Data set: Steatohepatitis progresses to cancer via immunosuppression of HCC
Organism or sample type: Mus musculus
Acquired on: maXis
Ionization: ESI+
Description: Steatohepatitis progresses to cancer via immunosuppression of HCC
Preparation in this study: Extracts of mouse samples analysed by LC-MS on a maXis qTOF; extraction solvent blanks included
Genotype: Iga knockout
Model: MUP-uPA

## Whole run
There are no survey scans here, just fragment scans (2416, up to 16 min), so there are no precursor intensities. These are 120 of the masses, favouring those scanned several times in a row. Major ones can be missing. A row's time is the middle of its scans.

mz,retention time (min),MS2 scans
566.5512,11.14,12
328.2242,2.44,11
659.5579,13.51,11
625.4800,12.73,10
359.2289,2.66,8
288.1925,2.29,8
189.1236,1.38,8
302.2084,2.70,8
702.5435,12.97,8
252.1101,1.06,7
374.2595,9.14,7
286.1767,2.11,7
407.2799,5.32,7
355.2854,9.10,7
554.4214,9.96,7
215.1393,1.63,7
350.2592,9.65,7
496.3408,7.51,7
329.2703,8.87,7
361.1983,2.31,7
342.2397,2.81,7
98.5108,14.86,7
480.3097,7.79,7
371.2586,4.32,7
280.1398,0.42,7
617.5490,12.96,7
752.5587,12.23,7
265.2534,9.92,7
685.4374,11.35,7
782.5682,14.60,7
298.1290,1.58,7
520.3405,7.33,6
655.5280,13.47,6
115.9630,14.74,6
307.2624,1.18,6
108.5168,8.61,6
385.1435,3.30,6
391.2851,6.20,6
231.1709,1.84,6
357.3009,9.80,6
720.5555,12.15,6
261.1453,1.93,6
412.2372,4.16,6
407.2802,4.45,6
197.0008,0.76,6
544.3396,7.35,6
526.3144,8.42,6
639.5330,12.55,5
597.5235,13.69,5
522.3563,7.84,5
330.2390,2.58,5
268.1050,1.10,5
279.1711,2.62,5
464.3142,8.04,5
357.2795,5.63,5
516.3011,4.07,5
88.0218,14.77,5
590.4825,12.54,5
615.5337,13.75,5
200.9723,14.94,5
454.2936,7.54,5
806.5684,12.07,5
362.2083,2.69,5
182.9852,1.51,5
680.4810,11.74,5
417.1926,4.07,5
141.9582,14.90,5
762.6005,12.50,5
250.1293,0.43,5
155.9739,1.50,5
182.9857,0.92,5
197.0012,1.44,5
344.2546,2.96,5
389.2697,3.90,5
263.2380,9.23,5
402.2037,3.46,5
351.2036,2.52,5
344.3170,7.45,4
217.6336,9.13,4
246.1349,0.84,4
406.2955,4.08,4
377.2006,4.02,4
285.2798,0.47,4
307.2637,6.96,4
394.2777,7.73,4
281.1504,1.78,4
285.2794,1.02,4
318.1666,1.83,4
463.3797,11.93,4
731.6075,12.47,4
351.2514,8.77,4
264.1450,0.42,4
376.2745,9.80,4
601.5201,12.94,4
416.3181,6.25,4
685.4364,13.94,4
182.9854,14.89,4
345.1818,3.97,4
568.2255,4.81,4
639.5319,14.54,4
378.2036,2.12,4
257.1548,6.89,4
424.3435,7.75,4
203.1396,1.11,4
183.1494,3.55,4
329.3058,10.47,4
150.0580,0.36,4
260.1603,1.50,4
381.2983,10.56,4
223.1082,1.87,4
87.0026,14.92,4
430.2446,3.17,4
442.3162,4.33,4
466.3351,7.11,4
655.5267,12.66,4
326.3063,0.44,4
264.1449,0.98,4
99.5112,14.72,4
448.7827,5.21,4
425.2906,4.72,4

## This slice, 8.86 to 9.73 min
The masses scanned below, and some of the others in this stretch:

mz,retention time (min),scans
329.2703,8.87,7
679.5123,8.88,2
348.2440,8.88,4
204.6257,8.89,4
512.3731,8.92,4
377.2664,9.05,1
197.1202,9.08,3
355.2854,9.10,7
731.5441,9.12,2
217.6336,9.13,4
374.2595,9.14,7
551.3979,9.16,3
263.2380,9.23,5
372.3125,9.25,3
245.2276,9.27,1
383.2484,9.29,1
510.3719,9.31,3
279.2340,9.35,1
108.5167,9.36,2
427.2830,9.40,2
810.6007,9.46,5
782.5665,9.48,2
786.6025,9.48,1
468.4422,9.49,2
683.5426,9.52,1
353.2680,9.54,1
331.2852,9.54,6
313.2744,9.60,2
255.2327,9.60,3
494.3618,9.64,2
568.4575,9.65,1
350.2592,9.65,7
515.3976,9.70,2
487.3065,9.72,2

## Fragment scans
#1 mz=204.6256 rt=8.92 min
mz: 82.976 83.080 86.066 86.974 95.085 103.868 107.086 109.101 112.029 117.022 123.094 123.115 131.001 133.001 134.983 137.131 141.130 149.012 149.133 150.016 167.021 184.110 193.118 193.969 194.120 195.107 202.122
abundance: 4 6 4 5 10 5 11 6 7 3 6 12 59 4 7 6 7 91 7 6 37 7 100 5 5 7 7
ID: Not annotated.

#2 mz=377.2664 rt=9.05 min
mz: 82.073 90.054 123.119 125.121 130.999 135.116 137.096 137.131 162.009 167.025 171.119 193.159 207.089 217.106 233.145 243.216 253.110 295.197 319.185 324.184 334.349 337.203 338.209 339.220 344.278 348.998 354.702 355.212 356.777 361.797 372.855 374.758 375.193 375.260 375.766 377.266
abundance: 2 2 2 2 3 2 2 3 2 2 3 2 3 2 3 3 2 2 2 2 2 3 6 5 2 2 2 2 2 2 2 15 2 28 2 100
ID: Tentative composition C23H37O4+. This scan alone may not settle the call.

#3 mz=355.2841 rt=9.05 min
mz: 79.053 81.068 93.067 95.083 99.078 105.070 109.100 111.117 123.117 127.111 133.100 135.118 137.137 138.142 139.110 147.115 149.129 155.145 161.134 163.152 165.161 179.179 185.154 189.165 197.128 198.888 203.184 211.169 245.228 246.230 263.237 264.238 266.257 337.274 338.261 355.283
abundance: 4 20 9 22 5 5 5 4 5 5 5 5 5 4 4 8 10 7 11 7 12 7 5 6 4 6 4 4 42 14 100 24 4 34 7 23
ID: Probably MG 18:2, C21H38O4, as [M+H]+.

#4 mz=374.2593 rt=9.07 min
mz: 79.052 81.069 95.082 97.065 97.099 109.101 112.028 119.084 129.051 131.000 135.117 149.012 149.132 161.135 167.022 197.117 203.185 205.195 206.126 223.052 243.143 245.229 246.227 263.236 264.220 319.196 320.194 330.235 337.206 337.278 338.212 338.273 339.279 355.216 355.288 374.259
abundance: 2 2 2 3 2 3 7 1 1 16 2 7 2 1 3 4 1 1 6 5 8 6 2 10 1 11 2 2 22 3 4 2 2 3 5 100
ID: Low-mass fragments fit 149.132 C11H17+, 135.117 C10H15+, 109.101 C8H13+, 97.065 C6H9O+.

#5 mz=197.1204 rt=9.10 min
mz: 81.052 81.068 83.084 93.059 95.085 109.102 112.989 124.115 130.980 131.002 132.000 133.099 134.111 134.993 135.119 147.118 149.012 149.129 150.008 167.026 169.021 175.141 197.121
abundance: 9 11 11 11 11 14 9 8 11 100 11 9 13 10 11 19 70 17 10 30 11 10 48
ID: Unknown.

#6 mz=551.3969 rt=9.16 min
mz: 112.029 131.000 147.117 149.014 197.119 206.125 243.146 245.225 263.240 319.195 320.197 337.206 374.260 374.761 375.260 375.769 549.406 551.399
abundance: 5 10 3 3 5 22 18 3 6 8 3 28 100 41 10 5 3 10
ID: Tentative composition C31H56N2O4P+. This ion alone may not settle the call.
Annotated peaks:
243.146 C8H24N2O4P+
551.399 C31H56N2O4P+ (precursor)

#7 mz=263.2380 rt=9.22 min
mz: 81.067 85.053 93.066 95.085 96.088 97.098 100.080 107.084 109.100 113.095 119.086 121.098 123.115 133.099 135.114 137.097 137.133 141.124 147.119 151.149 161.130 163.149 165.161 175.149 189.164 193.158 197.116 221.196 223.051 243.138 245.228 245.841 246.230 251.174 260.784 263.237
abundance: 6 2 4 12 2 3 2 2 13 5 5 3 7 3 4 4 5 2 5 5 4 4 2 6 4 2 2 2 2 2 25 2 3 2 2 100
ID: Composition C18H31O+; not identified further. May be an in-source fragment.
Annotated peaks:
95.085 C7H11+
109.100 C8H13+
113.095 C7H13O+
119.086 C9H11+
123.115 C9H15+
137.097 C9H13O+
137.133 C10H17+
163.149 C12H19+
175.149 C13H19+
189.164 C14H21+
193.158 C13H21O+
245.228 C18H29+
263.237 C18H31O+ (precursor)

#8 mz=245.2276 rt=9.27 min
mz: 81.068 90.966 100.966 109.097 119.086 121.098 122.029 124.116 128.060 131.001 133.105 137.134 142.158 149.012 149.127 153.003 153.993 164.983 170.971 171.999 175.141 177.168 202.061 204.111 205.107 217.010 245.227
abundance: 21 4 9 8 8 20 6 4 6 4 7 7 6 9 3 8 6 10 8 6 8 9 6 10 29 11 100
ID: Composition C18H29+; not identified further. This scan alone may not settle the call.

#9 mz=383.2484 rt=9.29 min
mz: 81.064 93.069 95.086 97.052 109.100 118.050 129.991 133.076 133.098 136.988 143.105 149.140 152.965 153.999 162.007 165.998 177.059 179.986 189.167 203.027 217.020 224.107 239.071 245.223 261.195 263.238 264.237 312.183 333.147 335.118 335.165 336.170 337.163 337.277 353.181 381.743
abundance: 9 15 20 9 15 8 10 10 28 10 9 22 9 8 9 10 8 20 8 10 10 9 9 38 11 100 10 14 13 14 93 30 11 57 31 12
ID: Low-mass fragments fit 149.140 C5H17N4O+, 118.050 C4H8NO3+, 95.086 C7H11+.

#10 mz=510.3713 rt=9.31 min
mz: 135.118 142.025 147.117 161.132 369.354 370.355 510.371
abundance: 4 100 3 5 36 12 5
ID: Level 3: C29H52NO4P | [M+H]+ | C1=C2CC(OP(=O)(O)OCCN)CCC2(C)C2CCC3(C)C(C(C)CCCC(C)C)CCC3C2C1 or isomer.
Annotated peaks:
142.025 C2H9NO4P+
147.117 C11H15+
161.132 C12H17+
369.354 C27H45+
510.371 C29H53NO4P+ (precursor)

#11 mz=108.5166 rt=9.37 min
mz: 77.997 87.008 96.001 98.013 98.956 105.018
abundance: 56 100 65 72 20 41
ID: No confident match or formula.

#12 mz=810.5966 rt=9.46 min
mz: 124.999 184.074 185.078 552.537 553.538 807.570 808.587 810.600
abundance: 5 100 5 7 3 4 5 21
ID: Ion C46H85NO8P+, likely [M+H]+ of C46H84NO8P; structure open.
Annotated peaks:
124.999 C2H6O4P+
184.074 C5H15NO4P+
810.600 C46H85NO8P+ (precursor)

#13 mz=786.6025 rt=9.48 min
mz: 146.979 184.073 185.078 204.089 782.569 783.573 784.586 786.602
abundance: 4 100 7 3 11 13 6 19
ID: Composition C44H85NO8P+; not identified further. Class: Glycerophospholipids.
Annotated peaks:
184.073 C5H15NO4P+
786.602 C44H85NO8P+ (precursor)

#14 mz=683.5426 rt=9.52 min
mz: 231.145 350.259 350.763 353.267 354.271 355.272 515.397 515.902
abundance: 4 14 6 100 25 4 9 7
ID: Composition C38H76NaO8+; not identified further.
Annotated peaks:
515.397 C29H55O7+

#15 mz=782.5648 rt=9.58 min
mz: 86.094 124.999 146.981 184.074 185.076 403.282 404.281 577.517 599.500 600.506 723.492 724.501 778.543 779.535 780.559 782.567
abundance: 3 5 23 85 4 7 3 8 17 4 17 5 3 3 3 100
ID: Composition C42H82NNaO8P+; not identified further. Class: Glycerophospholipids.
Annotated peaks:
146.981 C2H5NaO4P+
723.492 C39H73NaO8P+
782.567 C42H82NNaO8P+ (precursor)

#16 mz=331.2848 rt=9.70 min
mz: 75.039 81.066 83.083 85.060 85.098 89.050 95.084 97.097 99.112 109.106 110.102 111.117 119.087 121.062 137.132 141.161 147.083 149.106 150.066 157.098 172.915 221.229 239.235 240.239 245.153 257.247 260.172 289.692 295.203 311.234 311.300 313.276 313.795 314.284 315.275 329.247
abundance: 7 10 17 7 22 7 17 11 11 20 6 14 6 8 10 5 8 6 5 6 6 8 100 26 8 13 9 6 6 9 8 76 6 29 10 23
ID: A weak lead: MG 16:0, C19H38O4, [M+H]+.

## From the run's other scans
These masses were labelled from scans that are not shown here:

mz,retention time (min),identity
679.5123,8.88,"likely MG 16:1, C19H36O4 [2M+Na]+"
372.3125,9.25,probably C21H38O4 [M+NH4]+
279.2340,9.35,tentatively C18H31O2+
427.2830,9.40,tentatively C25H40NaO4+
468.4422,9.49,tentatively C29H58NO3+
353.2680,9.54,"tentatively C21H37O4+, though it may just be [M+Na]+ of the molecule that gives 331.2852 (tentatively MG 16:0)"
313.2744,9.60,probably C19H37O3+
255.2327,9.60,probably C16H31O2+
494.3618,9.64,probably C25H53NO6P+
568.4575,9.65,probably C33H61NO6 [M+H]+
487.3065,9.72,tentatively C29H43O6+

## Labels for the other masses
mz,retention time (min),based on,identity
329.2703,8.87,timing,probably [M+H]+ of the molecule that gives 679.5123 (likely MG 16:1)
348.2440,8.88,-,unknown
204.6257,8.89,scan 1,unknown
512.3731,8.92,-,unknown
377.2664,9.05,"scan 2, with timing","tentatively C23H37O4+, though it may just be [M+Na]+ of the molecule that gives 355.2854 (likely MG 18:2)"
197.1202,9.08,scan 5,unknown
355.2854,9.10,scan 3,"likely MG 18:2, C21H38O4 [M+H]+"
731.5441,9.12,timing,probably [2M+Na]+ of the molecule that gives 355.2854 (likely MG 18:2)
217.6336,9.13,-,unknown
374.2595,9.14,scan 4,unknown
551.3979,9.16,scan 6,tentatively C31H56N2O4P+
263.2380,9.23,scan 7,C18H31O+
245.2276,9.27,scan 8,probably C18H29+
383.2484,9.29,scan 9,unknown
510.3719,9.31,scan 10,"tentatively CC(C)CCCC(C)C1CCC2C3CC=C4CC(OP(=O)(O)OCCN)CCC4(C)C3CCC12C or an isomer, C29H52NO4P [M+H]+"
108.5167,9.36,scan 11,unknown
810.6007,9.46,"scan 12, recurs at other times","probably C46H84NO8P [M+H]+ (perhaps background, or a peak's tail)"
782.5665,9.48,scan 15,C42H82NNaO8P+
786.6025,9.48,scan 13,C44H85NO8P+
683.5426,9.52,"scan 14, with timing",probably [2M+Na]+ of the molecule that gives 331.2852 (tentatively MG 16:0)
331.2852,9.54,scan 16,"tentatively MG 16:0, C19H38O4 [M+H]+"
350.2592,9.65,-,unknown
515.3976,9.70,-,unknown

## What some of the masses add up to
- At 8.88 min, 2 masses probably come from one molecule, likely MG 16:1 (C19H36O4): 679.5123 [2M+Na]+ and 329.2703 [M+H]+.
- At 9.10 min, 2 masses probably come from one molecule, likely MG 18:2 (C21H38O4): 355.2854 [M+H]+ and 731.5441 [2M+Na]+.
- At 9.54 min, 2 masses probably come from one molecule, tentatively MG 16:0 (C19H38O4): 331.2852 [M+H]+ and 683.5426 [2M+Na]+.